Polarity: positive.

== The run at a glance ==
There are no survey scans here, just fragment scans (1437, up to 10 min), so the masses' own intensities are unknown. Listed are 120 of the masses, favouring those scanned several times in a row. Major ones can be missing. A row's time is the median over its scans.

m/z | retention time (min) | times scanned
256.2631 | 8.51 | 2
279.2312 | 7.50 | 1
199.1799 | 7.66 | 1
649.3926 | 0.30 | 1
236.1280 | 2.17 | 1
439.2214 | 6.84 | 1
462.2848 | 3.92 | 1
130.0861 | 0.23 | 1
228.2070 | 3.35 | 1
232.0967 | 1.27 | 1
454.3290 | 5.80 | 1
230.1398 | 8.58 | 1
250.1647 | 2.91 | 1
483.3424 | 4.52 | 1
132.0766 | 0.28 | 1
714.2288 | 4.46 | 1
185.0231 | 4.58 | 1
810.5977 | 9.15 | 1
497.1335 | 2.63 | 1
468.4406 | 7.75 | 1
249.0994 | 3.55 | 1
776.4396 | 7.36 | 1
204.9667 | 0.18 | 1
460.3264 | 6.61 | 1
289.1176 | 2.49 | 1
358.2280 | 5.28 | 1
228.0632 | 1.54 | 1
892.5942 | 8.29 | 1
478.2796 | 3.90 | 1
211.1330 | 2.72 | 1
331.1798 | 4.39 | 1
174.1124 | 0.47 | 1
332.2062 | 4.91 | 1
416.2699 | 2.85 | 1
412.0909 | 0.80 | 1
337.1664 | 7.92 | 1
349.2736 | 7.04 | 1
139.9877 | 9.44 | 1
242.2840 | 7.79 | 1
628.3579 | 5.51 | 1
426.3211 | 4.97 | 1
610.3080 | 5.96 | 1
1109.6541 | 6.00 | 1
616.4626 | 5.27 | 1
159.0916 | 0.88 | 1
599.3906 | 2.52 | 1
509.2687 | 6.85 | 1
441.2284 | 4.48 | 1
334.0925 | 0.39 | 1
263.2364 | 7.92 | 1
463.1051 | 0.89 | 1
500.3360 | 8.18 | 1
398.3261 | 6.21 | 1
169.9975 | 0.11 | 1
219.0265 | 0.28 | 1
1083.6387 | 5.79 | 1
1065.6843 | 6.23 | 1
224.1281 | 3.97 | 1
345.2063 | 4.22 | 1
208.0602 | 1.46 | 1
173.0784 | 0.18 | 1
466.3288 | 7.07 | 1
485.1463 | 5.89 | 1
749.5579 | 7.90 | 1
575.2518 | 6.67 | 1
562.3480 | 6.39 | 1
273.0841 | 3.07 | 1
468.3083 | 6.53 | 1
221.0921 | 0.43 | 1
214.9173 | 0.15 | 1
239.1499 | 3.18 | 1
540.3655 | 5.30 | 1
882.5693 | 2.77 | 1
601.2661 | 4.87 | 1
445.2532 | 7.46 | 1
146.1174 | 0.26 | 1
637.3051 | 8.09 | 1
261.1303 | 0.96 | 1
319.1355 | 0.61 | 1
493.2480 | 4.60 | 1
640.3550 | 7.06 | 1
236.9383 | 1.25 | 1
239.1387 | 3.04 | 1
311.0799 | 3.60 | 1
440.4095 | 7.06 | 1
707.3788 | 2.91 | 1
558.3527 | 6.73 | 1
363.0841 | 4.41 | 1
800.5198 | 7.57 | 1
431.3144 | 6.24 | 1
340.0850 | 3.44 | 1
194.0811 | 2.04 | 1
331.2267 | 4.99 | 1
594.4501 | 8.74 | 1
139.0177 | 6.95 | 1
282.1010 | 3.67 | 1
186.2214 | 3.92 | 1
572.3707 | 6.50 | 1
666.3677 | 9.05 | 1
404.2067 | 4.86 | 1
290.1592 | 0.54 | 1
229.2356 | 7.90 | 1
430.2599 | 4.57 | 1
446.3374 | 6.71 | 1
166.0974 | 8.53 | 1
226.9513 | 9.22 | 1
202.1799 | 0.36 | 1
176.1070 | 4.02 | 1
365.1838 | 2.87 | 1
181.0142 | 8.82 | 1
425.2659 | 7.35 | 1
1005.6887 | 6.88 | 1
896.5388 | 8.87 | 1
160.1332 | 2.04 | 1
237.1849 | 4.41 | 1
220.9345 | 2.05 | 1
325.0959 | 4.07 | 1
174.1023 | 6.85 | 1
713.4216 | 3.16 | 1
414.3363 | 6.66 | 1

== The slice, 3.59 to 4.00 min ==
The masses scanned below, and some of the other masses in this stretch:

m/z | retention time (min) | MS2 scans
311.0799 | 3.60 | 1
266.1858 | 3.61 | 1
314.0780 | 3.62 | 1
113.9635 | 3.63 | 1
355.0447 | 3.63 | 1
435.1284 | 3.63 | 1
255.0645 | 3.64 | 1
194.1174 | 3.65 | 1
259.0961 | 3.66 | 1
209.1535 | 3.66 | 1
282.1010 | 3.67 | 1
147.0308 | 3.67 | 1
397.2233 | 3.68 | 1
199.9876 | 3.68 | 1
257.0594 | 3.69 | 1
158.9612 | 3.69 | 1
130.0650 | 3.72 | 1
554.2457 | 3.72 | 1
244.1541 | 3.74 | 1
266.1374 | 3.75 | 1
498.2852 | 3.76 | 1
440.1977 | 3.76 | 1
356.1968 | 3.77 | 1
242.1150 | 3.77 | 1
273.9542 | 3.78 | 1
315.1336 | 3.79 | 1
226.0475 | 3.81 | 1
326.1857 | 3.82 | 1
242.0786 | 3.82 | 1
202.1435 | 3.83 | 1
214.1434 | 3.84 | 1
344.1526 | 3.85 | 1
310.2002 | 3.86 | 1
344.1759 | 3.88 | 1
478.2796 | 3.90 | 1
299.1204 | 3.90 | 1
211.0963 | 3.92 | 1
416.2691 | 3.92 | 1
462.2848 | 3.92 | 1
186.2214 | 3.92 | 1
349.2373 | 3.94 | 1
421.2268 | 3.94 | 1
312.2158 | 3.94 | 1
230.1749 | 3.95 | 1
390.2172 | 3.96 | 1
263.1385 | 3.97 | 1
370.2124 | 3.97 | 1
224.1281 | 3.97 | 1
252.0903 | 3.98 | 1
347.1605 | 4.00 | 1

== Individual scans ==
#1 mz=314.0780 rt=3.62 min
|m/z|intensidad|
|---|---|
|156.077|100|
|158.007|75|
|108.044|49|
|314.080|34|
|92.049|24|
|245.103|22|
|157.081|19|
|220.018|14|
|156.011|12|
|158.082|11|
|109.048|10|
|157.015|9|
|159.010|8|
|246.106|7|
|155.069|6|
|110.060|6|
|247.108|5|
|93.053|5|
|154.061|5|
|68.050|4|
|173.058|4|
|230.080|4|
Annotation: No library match. Formula: undetermined. Small ions: 158.082 C7H12NO3+, 156.077 C6H10N3O2+, 110.060 C6H8NO+, 108.044 C6H6NO+, 92.049 C6H6N+.

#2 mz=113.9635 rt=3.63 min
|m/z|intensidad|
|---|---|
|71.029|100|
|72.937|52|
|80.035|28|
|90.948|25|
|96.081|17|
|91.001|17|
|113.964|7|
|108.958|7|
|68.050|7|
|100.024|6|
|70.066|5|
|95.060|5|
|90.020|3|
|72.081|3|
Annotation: Probably not a sample metabolite as such: iron adduct ion, FeC2H4NO+. A better scan would help confirm this. Estimated probability 0.95.

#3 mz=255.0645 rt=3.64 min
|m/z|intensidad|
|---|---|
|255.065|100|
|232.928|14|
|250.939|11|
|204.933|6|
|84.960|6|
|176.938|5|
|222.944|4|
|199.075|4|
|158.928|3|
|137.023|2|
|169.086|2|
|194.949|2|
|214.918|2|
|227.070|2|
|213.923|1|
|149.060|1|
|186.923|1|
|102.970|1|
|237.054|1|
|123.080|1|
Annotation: Likely inorganic or metal-containing ion. Estimated probability 0.80.

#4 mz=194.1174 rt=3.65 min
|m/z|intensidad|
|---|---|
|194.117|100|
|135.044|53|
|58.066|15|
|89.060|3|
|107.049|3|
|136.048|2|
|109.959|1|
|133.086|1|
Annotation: [M]+ of C11H16NO2; best candidate, uncertain: (4-carboxyphenyl)methyl-trimethylazanium, C[N+](C)(C)Cc1ccc(C(=O)O)cc1. Estimated probability 0.58.
Chance of each structure for C11H16NO2 [M]+: (4-carboxyphenyl)methyl-trimethylazanium, C[N+](C)(C)Cc1ccc(C(=O)O)cc1 (0.58); (3-carboxyphenyl)methyl-trimethylazanium, C[N+](C)(C)Cc1cccc(C(=O)O)c1 (0.06); something else (0.36)
Assigned peaks: 58.066 = C3H8N+; 107.049 = C7H7O+ loss of C4H9NO; 135.044 = C8H7O2+ loss of C3H9N; 194.117 = precursor

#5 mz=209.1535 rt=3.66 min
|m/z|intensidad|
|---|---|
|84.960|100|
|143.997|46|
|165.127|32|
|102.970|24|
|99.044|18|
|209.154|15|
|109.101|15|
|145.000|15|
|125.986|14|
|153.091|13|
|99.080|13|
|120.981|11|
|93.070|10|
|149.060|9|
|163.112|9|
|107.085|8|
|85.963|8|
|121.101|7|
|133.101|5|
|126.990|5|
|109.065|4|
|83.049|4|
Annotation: Ion formula C13H21O2+; adduct and structure open. A better scan would help confirm this. Much of the strong signal is not assigned to this ion.

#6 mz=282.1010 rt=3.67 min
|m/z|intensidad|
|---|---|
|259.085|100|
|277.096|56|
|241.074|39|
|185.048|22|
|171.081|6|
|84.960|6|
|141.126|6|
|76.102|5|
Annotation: Likely metal adduct ion. Estimated probability 0.75.

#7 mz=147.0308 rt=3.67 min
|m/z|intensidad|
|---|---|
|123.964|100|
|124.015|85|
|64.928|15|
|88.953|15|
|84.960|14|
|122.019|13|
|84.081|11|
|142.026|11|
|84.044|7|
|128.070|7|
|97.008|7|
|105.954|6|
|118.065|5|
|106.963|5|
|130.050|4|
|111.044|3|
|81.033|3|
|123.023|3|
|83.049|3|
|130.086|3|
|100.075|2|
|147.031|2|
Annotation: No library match. Formula: undetermined. Small ions: 84.044 C4H6NO+.

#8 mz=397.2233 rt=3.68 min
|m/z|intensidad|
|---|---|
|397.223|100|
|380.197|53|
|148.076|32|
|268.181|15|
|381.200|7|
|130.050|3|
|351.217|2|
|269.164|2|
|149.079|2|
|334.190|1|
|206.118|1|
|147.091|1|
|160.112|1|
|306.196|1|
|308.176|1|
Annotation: C22H29N4O3+; most likely C22H28N4O3 as [M+H]+. No structure assigned. Estimated probability 0.87.
Assigned peaks: 130.050 = C5H8NO3+; 148.076 = C9H10NO+; 268.181 = C17H22N3+; 351.217 = C21H27N4O+ loss of CH2O2; 380.197 = C22H26N3O3+ loss of NH3; 397.223 = precursor

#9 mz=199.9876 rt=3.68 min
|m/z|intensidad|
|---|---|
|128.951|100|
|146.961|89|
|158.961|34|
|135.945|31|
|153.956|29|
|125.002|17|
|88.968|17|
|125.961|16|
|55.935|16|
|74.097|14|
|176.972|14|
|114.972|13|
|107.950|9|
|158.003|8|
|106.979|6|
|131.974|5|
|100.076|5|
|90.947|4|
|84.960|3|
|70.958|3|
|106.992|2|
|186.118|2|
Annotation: Likely inorganic or metal-containing ion. Estimated probability 0.80.

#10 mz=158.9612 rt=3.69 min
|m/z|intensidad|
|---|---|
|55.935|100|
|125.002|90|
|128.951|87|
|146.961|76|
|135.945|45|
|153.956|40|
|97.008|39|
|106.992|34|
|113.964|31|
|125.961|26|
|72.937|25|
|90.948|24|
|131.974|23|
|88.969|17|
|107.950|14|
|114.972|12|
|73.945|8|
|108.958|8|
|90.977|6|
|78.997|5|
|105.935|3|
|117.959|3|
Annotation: Likely inorganic or metal-containing ion. Estimated probability 0.80.

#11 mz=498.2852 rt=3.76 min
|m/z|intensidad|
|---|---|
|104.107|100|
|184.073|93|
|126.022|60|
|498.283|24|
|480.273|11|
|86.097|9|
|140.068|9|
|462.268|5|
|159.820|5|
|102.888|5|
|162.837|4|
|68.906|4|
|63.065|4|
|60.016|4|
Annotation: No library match. Formula candidates: C24H45NNaO6S+, score 0.16. Small ions: 104.107 C5H14NO+, 86.097 C5H12N+. Possible markers: 104.107 (choline).

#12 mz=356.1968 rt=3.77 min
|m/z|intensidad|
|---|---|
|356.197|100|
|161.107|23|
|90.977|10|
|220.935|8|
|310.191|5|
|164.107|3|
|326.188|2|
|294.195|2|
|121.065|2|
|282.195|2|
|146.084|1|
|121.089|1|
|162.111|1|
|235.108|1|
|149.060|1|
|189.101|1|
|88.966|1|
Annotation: Ion formula probably C20H26N3O3+. Estimated probability 0.56.
Assigned peaks: 121.065 = C8H9O+; 149.060 = C9H9O2+; 161.107 = C10H13N2+; 164.107 = C10H14NO+; 189.101 = C11H13N2O+; 235.108 = C12H15N2O3+; 294.195 = C19H24N3+ loss of CH2O3; 310.191 = C19H24N3O+ loss of CH2O2; 356.197 = precursor

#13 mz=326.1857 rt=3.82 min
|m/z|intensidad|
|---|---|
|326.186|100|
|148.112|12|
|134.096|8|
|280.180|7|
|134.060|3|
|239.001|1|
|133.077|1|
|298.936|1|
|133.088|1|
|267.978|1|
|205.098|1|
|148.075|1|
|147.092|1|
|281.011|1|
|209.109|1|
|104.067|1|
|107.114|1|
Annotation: C19H24N3O2+; most likely C19H23N3O2 as [M+H]+. No structure assigned. Estimated probability 0.90.
Assigned peaks: 134.060 = C8H8NO+; 134.096 = C9H12N+; 147.092 = C9H11N2+; 148.075 = C9H10NO+; 148.112 = C10H14N+; 205.098 = C11H13N2O2+; 280.180 = C18H22N3+ loss of CH2O2; 326.186 = precursor

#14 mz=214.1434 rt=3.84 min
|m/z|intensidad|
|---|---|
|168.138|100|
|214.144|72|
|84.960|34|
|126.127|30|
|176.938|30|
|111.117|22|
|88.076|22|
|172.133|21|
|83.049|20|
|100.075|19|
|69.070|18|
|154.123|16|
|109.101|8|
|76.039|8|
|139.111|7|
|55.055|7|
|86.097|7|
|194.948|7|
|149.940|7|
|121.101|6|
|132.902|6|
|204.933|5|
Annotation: C11H20NO3+; most likely C11H19NO3 as [M+H]+. No structure assigned. Estimated probability 0.90.
Assigned peaks: 55.055 = C4H7+; 69.070 = C5H9+; 76.039 = C2H6NO2+; 83.049 = C5H7O+; 86.097 = C5H12N+; 88.076 = C4H10NO+; 100.075 = C5H10NO+; 109.101 = C8H13+; 111.117 = C8H15+; 121.101 = C9H13+ loss of C2H7NO3; 126.127 = C8H16N+ loss of C3H4O3; 139.111 = C9H15O+ loss of C2H5NO2; 154.123 = C9H16NO+ loss of C2H4O2; 168.138 = C10H18NO+ loss of CH2O2; 172.133 = C9H18NO2+ loss of C2H2O; 214.144 = precursor

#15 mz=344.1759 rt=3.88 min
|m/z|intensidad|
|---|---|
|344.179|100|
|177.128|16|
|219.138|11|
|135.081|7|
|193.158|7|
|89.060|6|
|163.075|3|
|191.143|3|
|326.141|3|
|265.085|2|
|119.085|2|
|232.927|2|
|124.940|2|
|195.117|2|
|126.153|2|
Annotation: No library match. Formula: undetermined. Small ions: 135.081 C9H11O+, 119.085 C9H11+, 89.060 C4H9O2+. Possible markers: 89.060 (polyethylene glycol unit).

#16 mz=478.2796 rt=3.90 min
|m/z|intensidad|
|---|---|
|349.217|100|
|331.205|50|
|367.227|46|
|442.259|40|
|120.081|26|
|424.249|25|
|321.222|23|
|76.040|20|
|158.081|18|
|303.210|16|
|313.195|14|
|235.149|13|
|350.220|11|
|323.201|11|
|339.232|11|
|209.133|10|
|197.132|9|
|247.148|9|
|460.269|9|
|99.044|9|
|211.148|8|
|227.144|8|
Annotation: C26H40NO7+; most likely C26H39NO7 as [M+H]+. No structure assigned. Estimated probability 0.91. Class: Steroids and steroid derivatives.
Assigned peaks: 76.040 = C2H6NO2+; 99.044 = C5H7O2+; 120.081 = C8H10N+; 158.081 = C7H12NO3+; 197.132 = C15H17+; 209.133 = C16H17+; 211.148 = C16H19+; 227.144 = C16H19O+; 235.149 = C18H19+; 247.148 = C19H19+; 303.210 = C23H27+; 313.195 = C24H25+; 321.222 = C23H29O+; 331.205 = C24H27O+; 339.232 = C23H31O2+; 349.217 = C24H29O2+; 367.227 = C24H31O3+; 424.249 = C26H34NO4+ loss of 3 H2O; 442.259 = C26H36NO5+ loss of 2 H2O; 460.269 = C26H38NO6+ loss of H2O

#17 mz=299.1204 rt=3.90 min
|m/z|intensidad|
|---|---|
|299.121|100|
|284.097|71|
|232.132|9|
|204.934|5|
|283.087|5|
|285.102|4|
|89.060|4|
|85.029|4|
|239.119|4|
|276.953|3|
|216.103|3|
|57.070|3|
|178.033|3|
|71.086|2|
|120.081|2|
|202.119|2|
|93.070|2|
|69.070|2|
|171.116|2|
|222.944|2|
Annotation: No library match. Formula candidates: C17H19N2OS+, score 0.23. Small ions: 89.060 C4H9O2+, 85.029 C4H5O2+.

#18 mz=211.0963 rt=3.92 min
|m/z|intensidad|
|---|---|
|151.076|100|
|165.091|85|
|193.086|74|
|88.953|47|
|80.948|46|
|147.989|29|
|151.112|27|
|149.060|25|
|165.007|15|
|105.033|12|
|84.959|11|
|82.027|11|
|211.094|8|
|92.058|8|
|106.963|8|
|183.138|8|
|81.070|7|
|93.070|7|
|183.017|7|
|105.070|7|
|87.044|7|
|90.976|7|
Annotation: C11H15O4+; most likely C11H14O4 as [M+H]+. No structure assigned. Estimated probability 0.98. Class: Phenylpropanoic acids.
Assigned peaks: 81.070 = C6H9+; 87.044 = C4H7O2+; 93.070 = C7H9+; 105.033 = C7H5O+; 105.070 = C8H9+; 149.060 = C9H9O2+ loss of C2H6O2; 151.076 = C9H11O2+ loss of C2H4O2; 165.091 = C10H13O2+ loss of CH2O2; 193.086 = C11H13O3+ loss of H2O; 211.094 = precursor

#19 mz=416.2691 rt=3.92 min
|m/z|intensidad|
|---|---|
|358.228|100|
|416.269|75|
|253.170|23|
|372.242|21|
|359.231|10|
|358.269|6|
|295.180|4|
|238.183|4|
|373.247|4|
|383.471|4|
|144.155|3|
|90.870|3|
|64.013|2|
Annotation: Ion formula C27H34N3O+; adduct and structure open. Estimated probability 0.94.
Chance of each structure for C27H33N3O [M+H]+: 3,3,3-tris[4-(dimethylamino)phenyl]propanal, CN(C)c1ccc(C(CC=O)(c2ccc(N(C)C)cc2)c2ccc(N(C)C)cc2)cc1 (0.11); something else (0.89)
Assigned peaks: 253.170 = C17H21N2+; 295.180 = C19H23N2O+; 358.228 = C24H28N3+ loss of C3H6O; 372.242 = C25H30N3+ loss of C2H4O; 416.269 = precursor

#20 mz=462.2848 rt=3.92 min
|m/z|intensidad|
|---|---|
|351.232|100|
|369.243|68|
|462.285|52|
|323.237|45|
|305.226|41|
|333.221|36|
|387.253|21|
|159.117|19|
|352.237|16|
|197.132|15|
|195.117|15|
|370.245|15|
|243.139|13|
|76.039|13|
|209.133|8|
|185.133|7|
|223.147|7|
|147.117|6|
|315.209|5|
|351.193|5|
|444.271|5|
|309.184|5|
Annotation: C26H40NO6+; most likely C26H39NO6 as [M+H]+. No structure assigned. Estimated probability 0.94. Class: Steroids and steroid derivatives.
Chance of each structure for C26H39NO6 [M+H]+: CC(CCC(=O)NCC(=O)O)C1CCC2C3C(=O)CC4CC(O)CCC4(C)C3CC(=O)C12C (in silico) (0.19); something else (0.81)
Assigned peaks: 76.039 = C2H6NO2+; 147.117 = C11H15+; 159.117 = C12H15+; 185.133 = C14H17+; 195.117 = C15H15+; 197.132 = C15H17+; 209.133 = C16H17+; 223.147 = C17H19+; 243.139 = C16H19O2+; 305.226 = C23H29+; 323.237 = C23H31O+; 333.221 = C24H29O+; 351.232 = C24H31O2+; 369.243 = C24H33O3+ loss of C2H7NO3; 387.253 = C24H35O4+ loss of C2H5NO2; 462.285 = precursor

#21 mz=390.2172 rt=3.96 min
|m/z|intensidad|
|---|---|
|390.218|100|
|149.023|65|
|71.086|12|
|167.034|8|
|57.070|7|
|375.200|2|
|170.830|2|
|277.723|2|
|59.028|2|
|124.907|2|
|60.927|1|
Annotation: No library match. Formula: undetermined. Small ions: 71.086 C5H11+, 57.070 C4H9+.

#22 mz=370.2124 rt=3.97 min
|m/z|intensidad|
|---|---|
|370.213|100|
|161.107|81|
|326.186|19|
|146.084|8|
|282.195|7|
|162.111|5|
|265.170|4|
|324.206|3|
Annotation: Ion formula probably C21H28N3O3+. Estimated probability 0.85.
Assigned peaks: 146.084 = C9H10N2+•; 161.107 = C10H13N2+; 265.170 = C18H21N2+; 282.195 = C18H24N3+ loss of C3H4O3; 326.186 = C19H24N3O2+ loss of C2H4O; 370.213 = precursor

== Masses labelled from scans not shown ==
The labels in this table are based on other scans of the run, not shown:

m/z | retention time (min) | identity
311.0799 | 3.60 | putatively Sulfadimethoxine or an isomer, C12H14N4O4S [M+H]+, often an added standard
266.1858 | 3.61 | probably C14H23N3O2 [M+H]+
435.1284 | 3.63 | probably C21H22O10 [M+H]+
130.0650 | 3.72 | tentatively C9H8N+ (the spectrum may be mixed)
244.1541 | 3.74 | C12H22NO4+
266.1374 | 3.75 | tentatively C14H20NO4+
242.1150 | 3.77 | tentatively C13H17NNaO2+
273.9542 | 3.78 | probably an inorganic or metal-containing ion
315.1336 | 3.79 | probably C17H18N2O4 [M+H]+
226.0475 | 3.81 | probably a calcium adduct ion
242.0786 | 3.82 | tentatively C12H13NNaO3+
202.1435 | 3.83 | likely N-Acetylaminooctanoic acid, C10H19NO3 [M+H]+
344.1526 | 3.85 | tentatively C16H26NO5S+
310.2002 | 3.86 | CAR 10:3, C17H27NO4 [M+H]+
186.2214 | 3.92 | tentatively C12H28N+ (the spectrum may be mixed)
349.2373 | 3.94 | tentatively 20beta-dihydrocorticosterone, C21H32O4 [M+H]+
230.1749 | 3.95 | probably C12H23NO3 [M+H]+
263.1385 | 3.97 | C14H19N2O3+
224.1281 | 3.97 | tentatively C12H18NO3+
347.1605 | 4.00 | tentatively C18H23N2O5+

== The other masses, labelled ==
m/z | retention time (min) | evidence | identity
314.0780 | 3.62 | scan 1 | no label
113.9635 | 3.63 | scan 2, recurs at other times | probably an iron adduct ion (perhaps background, or a peak's tail)
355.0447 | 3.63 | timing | probably [M+2Na-H]+ of the molecule that gives 311.0799 (putatively Sulfadimethoxine or an isomer), often an added standard
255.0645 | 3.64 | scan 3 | probably an inorganic or metal-containing ion
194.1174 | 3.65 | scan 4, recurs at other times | tentatively (4-carboxyphenyl)methyl-trimethylazanium, C11H16NO2 [M]+, usually a lab contaminant (perhaps background, or a peak's tail)
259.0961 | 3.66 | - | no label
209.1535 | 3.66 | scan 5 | probably C13H21O2+ (the spectrum may be mixed)
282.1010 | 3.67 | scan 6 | probably a metal adduct ion
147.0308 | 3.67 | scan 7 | no label
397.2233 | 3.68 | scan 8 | probably C22H28N4O3 [M+H]+
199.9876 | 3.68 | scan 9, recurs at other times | probably an inorganic or metal-containing ion (perhaps background, or a peak's tail)
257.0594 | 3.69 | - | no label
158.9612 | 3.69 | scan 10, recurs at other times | probably an inorganic or metal-containing ion (perhaps background, or a peak's tail)
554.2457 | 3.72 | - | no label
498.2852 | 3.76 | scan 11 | no label
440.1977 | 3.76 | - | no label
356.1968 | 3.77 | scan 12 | tentatively C20H26N3O3+
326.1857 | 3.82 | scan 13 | probably C19H23N3O2 [M+H]+
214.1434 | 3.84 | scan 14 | probably C11H19NO3 [M+H]+
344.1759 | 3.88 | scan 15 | no label
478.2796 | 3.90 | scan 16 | probably C26H39NO7 [M+H]+
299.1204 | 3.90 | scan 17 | no label
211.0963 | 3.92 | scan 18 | probably C11H14O4 [M+H]+
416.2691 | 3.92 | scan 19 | C27H34N3O+
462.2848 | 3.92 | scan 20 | probably C26H39NO6 [M+H]+
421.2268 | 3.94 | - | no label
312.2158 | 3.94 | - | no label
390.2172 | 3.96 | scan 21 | no label
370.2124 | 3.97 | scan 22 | tentatively C21H28N3O3+
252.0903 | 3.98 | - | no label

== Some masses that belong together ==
- At 3.60 min, 2 masses probably come from one molecule, putatively Sulfadimethoxine or an isomer (C12H14N4O4S), often an added standard: 311.0799 [M+H]+ and 355.0447 [M+2Na-H]+.